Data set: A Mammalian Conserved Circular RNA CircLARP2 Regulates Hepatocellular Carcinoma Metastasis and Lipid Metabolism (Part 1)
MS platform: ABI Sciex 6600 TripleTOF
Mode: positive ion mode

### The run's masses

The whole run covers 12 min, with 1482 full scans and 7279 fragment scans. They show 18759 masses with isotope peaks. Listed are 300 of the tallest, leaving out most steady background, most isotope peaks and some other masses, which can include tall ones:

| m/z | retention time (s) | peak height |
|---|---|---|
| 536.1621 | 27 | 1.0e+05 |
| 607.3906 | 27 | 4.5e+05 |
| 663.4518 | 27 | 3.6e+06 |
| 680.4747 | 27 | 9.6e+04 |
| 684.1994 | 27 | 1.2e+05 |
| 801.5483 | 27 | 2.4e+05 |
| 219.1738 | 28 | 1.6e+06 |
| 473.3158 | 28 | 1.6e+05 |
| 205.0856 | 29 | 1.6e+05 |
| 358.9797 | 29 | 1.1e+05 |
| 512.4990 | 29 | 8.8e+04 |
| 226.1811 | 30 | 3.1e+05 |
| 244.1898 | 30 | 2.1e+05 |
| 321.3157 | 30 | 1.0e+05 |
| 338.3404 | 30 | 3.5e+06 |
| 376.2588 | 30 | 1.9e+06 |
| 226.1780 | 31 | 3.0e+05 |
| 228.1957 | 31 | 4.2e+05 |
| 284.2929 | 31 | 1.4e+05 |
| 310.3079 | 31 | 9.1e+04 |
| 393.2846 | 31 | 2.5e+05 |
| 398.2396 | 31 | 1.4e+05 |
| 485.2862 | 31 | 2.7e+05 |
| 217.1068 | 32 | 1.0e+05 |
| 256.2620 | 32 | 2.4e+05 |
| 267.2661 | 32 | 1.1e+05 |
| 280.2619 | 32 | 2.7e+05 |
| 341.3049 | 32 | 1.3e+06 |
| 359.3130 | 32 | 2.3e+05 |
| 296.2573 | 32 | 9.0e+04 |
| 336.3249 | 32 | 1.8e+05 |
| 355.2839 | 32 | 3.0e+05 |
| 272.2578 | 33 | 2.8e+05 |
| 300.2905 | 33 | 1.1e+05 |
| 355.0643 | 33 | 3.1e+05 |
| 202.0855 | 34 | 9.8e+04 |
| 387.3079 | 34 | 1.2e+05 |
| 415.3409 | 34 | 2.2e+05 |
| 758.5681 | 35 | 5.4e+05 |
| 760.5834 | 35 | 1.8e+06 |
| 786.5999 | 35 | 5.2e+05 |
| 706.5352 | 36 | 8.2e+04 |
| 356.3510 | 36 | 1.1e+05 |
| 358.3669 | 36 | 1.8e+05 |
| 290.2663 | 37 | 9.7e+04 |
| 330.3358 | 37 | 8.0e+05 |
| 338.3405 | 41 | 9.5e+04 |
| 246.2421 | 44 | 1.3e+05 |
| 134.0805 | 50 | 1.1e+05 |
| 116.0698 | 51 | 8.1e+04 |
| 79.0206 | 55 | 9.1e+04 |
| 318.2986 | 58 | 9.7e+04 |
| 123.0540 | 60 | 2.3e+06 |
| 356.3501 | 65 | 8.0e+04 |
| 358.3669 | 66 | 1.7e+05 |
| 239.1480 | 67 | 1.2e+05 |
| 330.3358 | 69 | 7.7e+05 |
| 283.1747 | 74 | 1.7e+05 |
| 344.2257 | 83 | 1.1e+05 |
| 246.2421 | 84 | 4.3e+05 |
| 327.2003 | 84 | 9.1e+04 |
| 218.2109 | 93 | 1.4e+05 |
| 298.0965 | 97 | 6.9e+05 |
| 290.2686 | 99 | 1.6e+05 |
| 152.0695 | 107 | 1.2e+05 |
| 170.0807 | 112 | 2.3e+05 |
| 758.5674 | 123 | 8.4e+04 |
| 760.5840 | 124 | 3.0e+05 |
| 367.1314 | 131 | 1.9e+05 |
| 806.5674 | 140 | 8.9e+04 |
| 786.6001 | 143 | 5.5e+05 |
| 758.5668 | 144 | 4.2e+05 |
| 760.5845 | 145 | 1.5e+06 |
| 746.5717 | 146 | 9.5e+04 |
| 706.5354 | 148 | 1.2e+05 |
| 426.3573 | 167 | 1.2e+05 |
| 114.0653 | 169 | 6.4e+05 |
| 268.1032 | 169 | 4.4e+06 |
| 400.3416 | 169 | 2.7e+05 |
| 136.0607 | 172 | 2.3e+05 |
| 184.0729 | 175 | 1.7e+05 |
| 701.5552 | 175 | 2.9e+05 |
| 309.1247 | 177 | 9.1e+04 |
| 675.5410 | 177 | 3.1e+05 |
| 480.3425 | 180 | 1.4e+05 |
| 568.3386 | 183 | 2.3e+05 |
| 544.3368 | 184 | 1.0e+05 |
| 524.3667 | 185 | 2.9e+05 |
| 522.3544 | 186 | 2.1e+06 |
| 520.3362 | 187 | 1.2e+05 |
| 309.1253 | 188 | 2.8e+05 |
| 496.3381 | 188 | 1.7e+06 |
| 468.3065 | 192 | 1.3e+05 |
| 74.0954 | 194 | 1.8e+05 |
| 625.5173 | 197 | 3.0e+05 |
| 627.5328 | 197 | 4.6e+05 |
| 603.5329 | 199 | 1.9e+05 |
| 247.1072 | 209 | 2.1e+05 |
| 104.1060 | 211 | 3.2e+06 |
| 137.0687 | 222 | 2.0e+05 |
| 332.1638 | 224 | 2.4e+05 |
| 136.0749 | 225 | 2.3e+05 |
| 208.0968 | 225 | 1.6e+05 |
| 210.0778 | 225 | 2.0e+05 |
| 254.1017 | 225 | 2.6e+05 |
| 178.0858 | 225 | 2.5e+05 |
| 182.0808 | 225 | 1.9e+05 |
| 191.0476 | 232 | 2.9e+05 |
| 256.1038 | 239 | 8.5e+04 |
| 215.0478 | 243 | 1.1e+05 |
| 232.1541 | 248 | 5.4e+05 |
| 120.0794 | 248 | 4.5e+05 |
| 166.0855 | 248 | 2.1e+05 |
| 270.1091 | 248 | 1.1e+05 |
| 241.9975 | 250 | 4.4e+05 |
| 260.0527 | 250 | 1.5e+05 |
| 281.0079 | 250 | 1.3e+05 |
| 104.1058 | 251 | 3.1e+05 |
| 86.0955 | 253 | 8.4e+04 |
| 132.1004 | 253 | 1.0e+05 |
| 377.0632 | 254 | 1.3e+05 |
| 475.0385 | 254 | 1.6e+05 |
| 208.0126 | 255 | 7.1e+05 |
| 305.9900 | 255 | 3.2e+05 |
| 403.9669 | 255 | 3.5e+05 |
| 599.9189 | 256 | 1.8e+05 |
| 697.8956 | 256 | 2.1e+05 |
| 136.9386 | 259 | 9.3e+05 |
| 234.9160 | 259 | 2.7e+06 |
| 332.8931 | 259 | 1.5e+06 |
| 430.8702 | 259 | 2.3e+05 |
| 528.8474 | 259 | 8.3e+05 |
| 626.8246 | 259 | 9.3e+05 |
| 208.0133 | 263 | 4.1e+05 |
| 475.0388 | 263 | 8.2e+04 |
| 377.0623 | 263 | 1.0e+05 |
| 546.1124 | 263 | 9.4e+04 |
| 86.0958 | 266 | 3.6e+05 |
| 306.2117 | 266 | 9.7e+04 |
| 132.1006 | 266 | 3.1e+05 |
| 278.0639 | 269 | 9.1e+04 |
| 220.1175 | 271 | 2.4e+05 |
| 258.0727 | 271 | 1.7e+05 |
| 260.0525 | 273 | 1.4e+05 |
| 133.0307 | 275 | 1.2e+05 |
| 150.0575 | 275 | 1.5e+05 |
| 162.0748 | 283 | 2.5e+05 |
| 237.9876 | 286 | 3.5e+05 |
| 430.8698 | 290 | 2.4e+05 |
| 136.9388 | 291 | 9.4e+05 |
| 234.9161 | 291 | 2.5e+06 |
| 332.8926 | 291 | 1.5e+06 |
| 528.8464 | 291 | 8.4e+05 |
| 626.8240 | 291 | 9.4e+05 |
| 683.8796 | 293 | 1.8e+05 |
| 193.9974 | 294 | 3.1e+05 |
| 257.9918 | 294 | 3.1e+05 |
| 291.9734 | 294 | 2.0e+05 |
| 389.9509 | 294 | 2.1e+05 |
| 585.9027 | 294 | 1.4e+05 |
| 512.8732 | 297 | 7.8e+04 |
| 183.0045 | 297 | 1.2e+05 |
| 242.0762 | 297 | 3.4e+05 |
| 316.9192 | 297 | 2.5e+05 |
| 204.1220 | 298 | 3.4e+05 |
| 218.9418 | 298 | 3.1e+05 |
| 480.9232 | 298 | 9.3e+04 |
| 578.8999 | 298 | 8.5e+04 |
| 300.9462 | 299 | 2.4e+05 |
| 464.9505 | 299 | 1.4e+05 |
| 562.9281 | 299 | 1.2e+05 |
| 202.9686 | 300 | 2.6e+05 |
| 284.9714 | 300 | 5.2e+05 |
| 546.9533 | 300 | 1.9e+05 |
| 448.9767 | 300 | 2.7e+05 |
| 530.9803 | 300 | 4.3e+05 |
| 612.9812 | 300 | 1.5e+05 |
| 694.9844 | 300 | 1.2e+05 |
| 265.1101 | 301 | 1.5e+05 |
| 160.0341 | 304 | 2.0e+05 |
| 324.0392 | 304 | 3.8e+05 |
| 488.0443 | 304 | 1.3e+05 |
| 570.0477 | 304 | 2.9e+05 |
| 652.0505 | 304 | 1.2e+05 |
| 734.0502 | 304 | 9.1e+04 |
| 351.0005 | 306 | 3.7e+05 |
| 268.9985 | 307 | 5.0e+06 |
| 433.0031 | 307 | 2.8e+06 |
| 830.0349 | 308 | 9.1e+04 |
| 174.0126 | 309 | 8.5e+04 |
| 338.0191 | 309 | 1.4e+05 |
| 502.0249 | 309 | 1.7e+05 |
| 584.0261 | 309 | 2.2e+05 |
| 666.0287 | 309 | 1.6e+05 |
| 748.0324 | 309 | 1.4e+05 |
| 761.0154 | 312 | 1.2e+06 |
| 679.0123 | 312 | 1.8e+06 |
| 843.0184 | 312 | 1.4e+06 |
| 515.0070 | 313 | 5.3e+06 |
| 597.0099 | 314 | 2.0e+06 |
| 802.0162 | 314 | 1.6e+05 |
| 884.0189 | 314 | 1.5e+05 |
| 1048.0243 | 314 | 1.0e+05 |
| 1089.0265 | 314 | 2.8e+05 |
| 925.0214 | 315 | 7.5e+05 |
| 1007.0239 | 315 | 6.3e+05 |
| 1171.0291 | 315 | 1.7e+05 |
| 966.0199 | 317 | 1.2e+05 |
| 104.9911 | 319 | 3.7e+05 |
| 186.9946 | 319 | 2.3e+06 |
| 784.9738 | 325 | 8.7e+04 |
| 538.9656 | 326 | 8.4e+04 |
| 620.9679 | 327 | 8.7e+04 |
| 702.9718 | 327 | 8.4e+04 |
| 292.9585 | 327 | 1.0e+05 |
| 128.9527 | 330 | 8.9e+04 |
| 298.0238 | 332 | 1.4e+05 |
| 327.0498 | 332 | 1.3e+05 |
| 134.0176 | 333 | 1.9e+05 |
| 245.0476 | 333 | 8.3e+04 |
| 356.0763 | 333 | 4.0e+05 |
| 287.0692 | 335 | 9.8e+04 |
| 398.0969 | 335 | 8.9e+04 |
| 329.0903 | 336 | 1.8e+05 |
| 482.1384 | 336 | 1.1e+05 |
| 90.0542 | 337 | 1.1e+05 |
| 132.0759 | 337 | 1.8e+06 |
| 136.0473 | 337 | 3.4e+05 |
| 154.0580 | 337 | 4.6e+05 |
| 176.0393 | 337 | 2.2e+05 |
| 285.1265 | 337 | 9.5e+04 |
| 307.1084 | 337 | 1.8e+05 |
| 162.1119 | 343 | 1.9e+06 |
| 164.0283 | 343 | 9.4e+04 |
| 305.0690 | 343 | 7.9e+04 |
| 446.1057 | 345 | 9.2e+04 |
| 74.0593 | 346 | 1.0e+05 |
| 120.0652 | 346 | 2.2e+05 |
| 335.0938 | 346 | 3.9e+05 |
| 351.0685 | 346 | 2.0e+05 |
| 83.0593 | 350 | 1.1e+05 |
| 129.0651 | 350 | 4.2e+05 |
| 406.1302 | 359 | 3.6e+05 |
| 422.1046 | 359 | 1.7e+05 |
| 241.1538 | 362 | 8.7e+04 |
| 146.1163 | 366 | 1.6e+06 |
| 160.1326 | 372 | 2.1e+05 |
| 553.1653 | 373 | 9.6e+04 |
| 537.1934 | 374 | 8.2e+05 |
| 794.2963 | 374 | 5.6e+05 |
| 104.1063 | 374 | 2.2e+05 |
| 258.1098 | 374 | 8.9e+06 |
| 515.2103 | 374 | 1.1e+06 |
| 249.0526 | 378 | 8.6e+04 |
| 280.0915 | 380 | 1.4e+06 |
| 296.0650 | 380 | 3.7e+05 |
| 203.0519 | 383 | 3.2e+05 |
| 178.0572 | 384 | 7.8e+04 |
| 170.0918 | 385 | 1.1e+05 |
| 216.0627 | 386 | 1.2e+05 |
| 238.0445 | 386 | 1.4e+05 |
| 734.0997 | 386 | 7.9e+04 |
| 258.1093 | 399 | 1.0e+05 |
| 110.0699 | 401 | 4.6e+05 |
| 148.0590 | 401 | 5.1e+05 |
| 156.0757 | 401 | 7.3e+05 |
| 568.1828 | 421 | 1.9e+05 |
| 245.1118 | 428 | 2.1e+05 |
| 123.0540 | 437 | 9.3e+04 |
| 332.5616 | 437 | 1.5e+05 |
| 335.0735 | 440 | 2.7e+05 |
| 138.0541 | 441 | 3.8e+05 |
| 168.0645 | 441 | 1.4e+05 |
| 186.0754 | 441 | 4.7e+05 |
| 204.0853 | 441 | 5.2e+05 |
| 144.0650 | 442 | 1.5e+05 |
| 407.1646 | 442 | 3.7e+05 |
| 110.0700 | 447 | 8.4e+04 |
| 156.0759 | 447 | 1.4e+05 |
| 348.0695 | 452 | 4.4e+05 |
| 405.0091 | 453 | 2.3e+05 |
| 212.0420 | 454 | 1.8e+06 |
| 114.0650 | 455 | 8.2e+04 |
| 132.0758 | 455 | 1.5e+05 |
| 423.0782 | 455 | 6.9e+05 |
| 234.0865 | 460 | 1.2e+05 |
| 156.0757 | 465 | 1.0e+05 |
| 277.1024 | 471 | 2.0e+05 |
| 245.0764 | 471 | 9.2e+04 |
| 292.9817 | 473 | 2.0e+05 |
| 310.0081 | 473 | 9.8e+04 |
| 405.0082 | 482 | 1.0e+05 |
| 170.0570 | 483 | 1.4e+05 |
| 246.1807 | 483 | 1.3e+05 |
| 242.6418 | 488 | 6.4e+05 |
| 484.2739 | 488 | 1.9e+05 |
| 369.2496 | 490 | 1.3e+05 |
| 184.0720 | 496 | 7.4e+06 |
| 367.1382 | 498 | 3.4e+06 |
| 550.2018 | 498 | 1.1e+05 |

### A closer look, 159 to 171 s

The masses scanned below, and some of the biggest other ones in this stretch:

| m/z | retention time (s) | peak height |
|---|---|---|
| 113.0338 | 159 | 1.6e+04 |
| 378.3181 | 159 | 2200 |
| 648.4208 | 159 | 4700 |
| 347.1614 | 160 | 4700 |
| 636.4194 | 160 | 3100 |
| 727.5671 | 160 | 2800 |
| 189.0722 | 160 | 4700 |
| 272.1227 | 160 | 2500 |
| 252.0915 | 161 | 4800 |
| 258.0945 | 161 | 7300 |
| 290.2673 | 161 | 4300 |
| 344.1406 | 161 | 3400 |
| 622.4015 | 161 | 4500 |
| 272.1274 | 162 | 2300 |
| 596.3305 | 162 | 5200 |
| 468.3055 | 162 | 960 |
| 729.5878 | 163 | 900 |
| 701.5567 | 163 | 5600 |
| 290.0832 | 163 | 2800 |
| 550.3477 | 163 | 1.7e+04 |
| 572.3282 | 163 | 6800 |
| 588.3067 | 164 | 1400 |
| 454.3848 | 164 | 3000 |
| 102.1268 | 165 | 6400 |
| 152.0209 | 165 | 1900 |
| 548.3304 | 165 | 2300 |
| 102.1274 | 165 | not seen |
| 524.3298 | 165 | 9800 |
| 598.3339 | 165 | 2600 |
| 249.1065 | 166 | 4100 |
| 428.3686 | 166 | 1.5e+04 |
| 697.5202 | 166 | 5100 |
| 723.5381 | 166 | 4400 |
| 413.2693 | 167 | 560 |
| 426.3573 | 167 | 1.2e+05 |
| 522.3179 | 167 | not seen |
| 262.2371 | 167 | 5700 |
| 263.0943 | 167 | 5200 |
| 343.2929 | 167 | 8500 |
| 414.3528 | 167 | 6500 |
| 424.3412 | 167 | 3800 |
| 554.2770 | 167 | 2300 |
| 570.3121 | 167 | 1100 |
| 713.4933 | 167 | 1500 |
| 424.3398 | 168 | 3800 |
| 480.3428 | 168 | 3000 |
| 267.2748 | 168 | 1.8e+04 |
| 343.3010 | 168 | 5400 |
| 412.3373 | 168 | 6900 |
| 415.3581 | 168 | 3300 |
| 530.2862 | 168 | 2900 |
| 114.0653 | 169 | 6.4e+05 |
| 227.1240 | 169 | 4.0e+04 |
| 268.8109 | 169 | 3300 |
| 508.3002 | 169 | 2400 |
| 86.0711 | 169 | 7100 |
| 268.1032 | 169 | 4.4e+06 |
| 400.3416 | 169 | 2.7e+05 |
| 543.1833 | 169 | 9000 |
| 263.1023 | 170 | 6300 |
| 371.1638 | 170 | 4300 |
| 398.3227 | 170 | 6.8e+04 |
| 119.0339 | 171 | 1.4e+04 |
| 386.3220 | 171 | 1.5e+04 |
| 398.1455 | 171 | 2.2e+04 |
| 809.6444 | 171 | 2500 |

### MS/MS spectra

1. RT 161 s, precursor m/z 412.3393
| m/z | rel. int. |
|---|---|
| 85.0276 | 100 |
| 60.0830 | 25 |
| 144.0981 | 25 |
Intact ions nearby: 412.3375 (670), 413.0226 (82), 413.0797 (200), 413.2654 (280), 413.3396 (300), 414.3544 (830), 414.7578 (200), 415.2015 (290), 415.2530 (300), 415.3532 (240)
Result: Ion formula C24H46NO4+; adduct and structure open. Confidence 1.00.
Peak formulas, by exact mass:
- 85.0276 = C4H5O2+

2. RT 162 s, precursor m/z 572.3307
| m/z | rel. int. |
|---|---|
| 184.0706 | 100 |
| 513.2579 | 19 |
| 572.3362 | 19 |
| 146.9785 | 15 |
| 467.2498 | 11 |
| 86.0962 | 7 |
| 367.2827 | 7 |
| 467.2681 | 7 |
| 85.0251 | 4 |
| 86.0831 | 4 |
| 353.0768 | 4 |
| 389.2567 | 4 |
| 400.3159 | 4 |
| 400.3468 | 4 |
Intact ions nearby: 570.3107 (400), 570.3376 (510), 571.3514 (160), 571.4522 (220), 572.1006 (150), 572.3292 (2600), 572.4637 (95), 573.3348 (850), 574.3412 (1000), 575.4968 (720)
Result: Ion formula C27H52NNaO8P+; adduct and structure open. Confidence 0.96. Likely class: Glycerophospholipids.
Peak formulas, by exact mass:
- 572.3362 = C27H52NNaO8P+ precursor
- 513.2579 = C24H43NaO8P+ loss of C3H9N
- 467.2498 = C23H41NaO6P+
- 86.0962 = C5H12N+

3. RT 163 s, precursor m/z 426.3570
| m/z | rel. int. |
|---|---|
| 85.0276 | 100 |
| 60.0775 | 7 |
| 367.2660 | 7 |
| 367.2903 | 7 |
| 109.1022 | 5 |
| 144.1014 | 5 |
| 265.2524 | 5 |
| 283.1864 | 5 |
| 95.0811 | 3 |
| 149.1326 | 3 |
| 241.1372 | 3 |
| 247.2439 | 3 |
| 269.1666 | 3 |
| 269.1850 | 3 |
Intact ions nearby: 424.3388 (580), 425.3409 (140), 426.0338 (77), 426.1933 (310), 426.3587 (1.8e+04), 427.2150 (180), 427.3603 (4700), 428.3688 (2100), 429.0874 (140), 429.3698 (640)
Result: Ion formula C25H48NO4+; adduct and structure open. Confidence 1.00.
Peak formulas, by exact mass:
- 265.2524 = C18H33O+
- 144.1014 = C7H14NO2+
- 109.1022 = C8H13+
- 85.0276 = C4H5O2+

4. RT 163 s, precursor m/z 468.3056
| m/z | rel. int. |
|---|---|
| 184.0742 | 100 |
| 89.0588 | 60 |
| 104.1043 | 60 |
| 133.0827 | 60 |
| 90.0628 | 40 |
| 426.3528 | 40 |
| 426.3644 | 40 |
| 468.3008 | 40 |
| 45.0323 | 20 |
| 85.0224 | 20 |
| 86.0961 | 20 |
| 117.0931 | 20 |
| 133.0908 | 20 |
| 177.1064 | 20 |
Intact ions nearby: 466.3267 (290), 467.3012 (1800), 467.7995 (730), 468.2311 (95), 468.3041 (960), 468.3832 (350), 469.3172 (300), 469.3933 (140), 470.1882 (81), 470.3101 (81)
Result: Ion formula probably C22H47NO7P+. This scan alone may not settle the call. Some main peaks are unassigned, so the spectrum may be mixed. The spectrum may be mixed.

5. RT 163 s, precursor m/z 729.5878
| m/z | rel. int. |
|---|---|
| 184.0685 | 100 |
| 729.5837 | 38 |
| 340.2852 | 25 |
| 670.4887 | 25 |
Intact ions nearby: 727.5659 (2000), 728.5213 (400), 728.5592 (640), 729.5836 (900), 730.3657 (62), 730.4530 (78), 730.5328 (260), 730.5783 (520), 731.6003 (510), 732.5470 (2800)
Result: Ion formula probably C41H82N2O6P+.

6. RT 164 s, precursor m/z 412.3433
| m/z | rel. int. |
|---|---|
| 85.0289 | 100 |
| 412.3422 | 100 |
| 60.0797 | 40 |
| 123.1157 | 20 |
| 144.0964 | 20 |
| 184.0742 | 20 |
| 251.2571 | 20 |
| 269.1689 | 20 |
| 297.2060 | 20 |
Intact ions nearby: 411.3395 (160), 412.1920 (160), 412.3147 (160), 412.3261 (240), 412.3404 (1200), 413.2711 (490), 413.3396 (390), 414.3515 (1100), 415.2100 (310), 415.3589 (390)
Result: Ion formula C24H46NO4+; adduct and structure open. Confidence 1.00.
Peak formulas, by exact mass:
- 412.3422 = C24H46NO4+ precursor
- 297.2060 = C17H29O4+
- 123.1157 = C9H15+
- 85.0289 = C4H5O2+
- 60.0797 = C3H10N+

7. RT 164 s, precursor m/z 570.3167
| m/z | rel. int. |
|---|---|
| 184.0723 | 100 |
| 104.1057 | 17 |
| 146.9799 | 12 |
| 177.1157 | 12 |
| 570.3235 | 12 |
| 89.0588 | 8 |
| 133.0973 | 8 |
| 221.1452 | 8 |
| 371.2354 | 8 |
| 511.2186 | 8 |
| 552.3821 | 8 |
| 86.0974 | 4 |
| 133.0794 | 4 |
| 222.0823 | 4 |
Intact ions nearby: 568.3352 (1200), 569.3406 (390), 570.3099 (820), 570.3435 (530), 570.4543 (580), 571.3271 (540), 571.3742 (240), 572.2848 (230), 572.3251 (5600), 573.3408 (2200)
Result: Ion formula probably C29H49NO8P+. Confidence 0.60.
Peak formulas, by exact mass:
- 570.3235 = C29H49NO8P+ precursor
- 184.0723 = C5H15NO4P+
- 104.1057 = C5H14NO+
- 86.0974 = C5H12N+

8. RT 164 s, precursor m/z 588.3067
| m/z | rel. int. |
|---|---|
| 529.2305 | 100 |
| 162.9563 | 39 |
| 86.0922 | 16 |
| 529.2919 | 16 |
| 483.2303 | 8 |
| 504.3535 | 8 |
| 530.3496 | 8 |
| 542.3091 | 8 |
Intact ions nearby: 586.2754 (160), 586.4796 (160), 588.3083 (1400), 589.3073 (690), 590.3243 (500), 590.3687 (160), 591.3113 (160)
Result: Ion formula probably C27H52KNO8P+. Another ion of the same compound would help confirm this. Confidence 0.84.
Peak formulas, by exact mass:
- 529.2305 = C24H43KO8P+ loss of C3H9N
- 162.9563 = C2H5KO4P+

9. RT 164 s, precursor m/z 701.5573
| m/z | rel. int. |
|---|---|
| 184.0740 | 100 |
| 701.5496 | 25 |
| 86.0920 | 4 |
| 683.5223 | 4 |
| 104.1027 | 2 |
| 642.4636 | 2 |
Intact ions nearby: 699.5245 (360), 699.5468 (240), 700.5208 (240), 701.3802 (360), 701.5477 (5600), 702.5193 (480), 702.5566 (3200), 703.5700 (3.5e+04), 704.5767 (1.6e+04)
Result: [M+H]+ of SM 34:2;O2, C39H77N2O6P (rule-based lipid annotation).

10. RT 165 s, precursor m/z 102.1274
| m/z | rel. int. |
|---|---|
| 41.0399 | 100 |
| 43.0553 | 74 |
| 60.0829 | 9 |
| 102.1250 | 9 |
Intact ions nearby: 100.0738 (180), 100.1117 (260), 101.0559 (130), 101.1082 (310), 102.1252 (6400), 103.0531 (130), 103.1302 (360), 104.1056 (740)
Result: Ion formula C6H16N+; adduct and structure open. Confidence 1.00.
Peak formulas, by exact mass:
- 43.0553 = C3H7+ loss of C3H9N
- 41.0399 = C3H5+

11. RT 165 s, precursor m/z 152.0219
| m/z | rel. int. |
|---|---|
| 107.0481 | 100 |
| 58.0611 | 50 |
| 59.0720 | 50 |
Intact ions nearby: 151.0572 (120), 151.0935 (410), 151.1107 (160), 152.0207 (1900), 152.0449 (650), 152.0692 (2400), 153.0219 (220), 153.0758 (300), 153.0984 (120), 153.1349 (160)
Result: Ion formula C4H7KN3O+; adduct and structure open. Another ion of the same compound would help confirm this. Some main peaks are unassigned, so the spectrum may be mixed. The spectrum may be mixed.

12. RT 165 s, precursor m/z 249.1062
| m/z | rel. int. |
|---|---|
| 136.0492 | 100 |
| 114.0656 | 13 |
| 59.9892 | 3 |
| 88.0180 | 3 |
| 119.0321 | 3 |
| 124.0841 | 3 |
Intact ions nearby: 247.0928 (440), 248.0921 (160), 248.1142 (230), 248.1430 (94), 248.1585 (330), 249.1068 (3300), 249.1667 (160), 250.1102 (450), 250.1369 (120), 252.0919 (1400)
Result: Ion formula C8H14N6NaO2+; adduct and structure open. Another ion of the same compound would help confirm this. Confidence 0.94.
Peak formulas, by exact mass:
- 114.0656 = C4H8N3O+

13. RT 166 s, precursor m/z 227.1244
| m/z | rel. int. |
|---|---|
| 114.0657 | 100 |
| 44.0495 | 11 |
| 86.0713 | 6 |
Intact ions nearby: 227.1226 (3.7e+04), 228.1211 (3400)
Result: Ion formula C8H15N6O2+; adduct and structure open. Confidence 0.96.
Peak formulas, by exact mass:
- 114.0657 = C4H8N3O+
- 86.0713 = C3H8N3+
- 44.0495 = C2H6N+

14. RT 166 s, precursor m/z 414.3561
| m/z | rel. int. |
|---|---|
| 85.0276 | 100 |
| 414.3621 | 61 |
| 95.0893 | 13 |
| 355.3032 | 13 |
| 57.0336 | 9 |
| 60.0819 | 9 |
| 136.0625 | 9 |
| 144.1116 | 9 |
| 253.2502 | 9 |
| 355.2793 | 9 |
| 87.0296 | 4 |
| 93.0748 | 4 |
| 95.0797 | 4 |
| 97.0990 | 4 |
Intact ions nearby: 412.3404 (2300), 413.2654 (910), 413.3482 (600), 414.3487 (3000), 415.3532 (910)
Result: Candidate ion formulas, none certain: C24H48NO4+ 0.59. Under C24H48NO4+: peaks explained: 253.2502 C17H33O+, 85.0276 C4H5O2+, 60.0819 C3H10N+, 57.0336 C3H5O+.

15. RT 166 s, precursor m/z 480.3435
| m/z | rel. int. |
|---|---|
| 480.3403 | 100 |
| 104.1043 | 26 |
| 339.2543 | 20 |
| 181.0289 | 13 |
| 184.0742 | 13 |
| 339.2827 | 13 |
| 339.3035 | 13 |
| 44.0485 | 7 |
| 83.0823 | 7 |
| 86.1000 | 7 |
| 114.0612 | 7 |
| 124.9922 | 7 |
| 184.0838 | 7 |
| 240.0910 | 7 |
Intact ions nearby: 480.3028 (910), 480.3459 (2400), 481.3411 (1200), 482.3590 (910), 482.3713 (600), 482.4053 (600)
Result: Ion formula probably C24H51NO6P+.

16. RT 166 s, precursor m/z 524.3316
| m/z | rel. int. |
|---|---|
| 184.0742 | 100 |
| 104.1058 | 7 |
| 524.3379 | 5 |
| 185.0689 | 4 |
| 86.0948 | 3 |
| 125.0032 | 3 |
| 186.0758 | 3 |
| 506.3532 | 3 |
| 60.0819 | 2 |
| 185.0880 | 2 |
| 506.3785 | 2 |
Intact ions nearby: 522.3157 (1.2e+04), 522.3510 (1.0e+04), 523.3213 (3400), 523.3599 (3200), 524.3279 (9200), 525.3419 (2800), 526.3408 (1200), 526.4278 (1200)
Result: Likely formula C25H50NO8P ([M+H]+, ion C25H51NO8P+). Confidence 0.82.
Peak formulas, by exact mass:
- 524.3379 = C25H51NO8P+ precursor
- 104.1058 = C5H14NO+

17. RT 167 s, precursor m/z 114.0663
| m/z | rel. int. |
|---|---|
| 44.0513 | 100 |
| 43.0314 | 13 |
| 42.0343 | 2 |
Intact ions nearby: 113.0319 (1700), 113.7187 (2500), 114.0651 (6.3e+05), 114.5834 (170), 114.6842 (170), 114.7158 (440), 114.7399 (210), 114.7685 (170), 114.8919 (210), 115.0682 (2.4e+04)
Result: Ion formula C4H8N3O+; adduct and structure open. May be an in-source fragment. Some main peaks are unassigned, so the spectrum may be mixed.

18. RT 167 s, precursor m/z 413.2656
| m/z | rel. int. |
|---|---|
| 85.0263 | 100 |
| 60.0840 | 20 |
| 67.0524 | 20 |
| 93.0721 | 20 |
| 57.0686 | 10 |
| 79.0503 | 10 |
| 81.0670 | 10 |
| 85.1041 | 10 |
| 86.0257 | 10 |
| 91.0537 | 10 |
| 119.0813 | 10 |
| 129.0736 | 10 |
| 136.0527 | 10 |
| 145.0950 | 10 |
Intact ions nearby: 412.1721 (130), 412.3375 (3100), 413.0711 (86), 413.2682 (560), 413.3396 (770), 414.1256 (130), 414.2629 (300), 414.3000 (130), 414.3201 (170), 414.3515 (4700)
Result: Ion formula probably C24H38NaO4+. The call may need more than this one scan. Confidence 0.70. The spectrum may be mixed.
Structure candidates for C24H38O4 [M+Na]+, most likely first:
- Apocholic acid, CC(CCC(=O)O)C1CCC2=C3CCC4CC(O)CCC4(C)C3CC(O)C21C 12%
- CC(CCC(=O)O)C1CCC2C3CC(=O)C4CC(O)CCC4(C)C3CCC12C 6%
- 3a,7k-chenodeoxy-cholic-acid, CC(CCC(=O)O)C1CCC2C3C(=O)CC4CC(O)CCC4(C)C3CCC12C 5%
- none of these 77%
Peak formulas, by exact mass:
- 91.0537 = C7H7+
- 85.0263 = C2H6NaO2+
- 57.0686 = C4H9+

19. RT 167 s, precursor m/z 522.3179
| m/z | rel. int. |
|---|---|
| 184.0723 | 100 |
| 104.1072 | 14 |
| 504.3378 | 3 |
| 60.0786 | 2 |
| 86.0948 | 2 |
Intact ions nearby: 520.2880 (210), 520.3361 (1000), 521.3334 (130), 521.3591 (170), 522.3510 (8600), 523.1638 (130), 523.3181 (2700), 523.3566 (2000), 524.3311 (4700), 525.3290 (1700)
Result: Low-mass fragments fit 104.1072 C5H14NO+. Candidate ion formulas, none certain: C25H49NO8P+ 0.16.

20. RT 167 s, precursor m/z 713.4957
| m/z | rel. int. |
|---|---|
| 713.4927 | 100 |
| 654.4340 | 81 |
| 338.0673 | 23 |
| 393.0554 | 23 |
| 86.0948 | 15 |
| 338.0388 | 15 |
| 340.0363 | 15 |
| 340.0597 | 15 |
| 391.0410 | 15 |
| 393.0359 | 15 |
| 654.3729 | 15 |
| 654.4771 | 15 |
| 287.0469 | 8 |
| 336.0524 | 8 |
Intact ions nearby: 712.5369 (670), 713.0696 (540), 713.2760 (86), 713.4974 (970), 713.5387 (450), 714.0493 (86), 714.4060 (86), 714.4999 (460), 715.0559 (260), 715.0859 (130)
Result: Ion formula probably C37H75KN2O6P+. Another ion of the same compound would help confirm this. The spectrum may be mixed.

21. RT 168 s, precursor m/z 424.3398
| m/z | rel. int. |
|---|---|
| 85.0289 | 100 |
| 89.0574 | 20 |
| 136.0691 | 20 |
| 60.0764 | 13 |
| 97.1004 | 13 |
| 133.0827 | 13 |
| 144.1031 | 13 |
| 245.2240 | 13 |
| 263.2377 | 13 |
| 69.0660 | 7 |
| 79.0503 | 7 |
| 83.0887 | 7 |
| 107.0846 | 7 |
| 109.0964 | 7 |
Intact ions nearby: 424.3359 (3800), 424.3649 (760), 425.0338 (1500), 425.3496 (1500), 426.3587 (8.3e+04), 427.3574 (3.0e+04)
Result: Low-mass fragments fit 144.1031 C7H14NO2+, 97.1004 C7H13+, 85.0289 C4H5O2+. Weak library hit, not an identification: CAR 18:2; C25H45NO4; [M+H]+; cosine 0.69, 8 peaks.

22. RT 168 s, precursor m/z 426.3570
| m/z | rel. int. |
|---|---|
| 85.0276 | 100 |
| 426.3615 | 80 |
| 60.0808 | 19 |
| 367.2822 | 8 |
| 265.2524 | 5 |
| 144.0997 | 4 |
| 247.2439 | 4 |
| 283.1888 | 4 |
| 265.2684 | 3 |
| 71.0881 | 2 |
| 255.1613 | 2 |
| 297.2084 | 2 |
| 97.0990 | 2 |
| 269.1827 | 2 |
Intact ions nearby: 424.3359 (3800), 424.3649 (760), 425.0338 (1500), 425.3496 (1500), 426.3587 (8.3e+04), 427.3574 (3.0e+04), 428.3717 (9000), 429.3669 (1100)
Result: Ion formula C25H48NO4+; adduct and structure open. Confidence 1.00.
Peak formulas, by exact mass:
- 426.3615 = C25H48NO4+ precursor
- 367.2822 = C22H39O4+ loss of C3H9N
- 265.2524 = C18H33O+
- 85.0276 = C4H5O2+
- 60.0808 = C3H10N+

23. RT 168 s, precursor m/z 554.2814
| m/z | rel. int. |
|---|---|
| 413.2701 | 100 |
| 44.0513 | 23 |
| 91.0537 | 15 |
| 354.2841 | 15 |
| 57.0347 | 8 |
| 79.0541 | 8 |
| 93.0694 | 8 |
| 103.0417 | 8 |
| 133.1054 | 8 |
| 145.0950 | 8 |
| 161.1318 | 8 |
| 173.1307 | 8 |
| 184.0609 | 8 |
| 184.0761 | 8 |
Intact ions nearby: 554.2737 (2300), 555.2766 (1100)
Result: Low-mass fragments fit 79.0541 C6H7+, 57.0347 C3H5O+.

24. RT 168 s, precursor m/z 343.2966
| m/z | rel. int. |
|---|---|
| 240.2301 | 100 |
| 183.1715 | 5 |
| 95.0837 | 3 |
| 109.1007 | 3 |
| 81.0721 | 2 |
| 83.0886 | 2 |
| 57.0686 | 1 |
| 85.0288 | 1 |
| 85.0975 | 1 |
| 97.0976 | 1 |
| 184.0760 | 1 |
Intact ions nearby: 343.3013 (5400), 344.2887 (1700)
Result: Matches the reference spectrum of Lauramidopropyl betaine. Formula C19H38N2O3, ion [M+H]+, structure CCCCCCCCCCCC(=O)NCCC[N+](C)(C)CC(=O)[O-]. Branching and double-bond position are not determined by this spectrum.
Peak formulas, by exact mass:
- 240.2301 = C15H30NO+
- 109.1007 = C8H13+
- 57.0686 = C4H9+

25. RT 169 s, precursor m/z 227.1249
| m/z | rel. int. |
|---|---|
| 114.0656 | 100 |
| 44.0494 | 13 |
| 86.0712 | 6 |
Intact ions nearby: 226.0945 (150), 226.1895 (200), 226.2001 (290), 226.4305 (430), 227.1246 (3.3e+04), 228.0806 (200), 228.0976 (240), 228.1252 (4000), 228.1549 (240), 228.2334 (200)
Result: Comes out with scan 17, and the two masses fit one molecule, C4H7N3O, as [M+H]+ there and [2M+H]+ here. The ion is then C8H15N6O2+.
Peak formulas, by exact mass:
- 114.0656 = C4H8N3O+
- 86.0712 = C3H8N3+
- 44.0494 = C2H6N+

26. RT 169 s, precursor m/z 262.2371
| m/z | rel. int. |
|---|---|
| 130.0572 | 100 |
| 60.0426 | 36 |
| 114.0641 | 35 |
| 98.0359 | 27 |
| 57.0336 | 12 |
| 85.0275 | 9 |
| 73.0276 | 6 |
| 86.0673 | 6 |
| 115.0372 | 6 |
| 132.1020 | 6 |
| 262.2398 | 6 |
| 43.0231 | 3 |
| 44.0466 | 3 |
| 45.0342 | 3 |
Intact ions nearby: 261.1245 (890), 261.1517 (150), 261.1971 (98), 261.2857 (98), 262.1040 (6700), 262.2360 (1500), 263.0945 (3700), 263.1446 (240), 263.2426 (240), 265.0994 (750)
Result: Low-mass fragments fit 57.0336 C3H5O+. The spectrum may be mixed.

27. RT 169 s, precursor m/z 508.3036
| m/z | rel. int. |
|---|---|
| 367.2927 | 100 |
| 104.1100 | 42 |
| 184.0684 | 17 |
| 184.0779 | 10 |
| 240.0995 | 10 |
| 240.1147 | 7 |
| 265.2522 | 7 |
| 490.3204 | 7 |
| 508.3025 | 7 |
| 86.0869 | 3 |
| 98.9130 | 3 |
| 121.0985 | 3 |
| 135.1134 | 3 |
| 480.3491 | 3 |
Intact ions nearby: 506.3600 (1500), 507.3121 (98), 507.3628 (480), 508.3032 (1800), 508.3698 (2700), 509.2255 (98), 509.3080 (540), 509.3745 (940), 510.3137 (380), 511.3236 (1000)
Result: Ion formula probably C24H47NO8P+. The spectrum may be mixed.

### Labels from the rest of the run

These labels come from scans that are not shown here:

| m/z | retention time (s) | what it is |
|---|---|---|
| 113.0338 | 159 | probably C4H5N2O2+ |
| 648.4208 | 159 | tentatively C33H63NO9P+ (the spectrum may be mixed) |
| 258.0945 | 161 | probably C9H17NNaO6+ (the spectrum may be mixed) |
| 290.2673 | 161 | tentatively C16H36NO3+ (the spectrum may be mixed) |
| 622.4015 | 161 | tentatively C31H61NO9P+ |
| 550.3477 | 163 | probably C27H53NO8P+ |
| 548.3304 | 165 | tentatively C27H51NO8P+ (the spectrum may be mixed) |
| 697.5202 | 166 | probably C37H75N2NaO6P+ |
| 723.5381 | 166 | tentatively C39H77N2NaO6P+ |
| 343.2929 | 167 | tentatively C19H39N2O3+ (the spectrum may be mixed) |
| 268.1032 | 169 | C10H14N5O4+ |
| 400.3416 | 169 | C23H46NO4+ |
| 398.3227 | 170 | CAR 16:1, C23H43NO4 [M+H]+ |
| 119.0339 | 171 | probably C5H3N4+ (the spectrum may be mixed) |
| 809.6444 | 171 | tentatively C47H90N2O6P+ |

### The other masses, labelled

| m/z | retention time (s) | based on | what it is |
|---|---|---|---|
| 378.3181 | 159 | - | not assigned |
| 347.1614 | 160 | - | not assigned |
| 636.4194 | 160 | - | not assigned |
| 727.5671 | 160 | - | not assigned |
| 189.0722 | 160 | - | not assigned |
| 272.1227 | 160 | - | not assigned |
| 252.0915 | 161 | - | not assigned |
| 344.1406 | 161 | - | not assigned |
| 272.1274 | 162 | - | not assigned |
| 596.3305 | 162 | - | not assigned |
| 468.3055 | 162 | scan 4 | tentatively C22H47NO7P+ (the spectrum may be mixed) |
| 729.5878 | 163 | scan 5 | tentatively C41H82N2O6P+ |
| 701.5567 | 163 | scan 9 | SM 34:2;O2, C39H77N2O6P [M+H]+ |
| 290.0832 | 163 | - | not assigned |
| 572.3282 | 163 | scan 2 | C27H52NNaO8P+ |
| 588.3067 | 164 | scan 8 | tentatively C27H52KNO8P+ |
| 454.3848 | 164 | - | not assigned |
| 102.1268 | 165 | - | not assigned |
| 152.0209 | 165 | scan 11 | probably C4H7KN3O+ (the spectrum may be mixed) |
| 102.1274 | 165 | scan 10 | C6H16N+ (not in the survey scan, so doubtful) |
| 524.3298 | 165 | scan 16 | probably C25H50NO8P [M+H]+ |
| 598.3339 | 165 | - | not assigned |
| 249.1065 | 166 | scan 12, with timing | probably [2M+Na]+ of the molecule that gives 114.0653 (C4H7N3O) |
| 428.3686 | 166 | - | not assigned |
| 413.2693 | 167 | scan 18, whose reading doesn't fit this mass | not assigned |
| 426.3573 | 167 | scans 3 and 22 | C25H48NO4+ |
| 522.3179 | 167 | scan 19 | not assigned |
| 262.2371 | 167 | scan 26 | not assigned |
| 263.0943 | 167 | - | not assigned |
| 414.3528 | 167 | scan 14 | not assigned |
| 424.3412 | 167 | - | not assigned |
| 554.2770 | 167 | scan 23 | not assigned |
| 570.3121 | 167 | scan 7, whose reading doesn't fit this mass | not assigned |
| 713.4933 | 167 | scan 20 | tentatively C37H75KN2O6P+ (the spectrum may be mixed) |
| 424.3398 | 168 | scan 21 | not assigned |
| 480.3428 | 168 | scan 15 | tentatively C24H51NO6P+ |
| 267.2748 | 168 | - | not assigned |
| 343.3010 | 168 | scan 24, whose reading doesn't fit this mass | not assigned |
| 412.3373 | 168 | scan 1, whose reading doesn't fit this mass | not assigned |
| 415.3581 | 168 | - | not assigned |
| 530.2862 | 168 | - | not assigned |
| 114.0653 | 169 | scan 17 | probably C4H8N3O+ (the spectrum may be mixed), which with 227.1240 and 249.1065 fits [M+H]+ of C4H7N3O |
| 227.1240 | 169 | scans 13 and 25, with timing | probably [2M+H]+ of the molecule that gives 114.0653 (C4H7N3O) |
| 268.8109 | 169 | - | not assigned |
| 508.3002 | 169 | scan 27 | tentatively C24H47NO8P+ (the spectrum may be mixed) |
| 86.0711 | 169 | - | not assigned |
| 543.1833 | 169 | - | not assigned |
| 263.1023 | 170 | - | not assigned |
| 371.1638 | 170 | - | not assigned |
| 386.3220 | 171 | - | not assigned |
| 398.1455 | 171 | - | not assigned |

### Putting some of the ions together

- At 169 s, 3 masses probably come from one molecule, C4H7N3O: 114.0653 [M+H]+, 227.1240 [2M+H]+ and 249.1065 [2M+Na]+.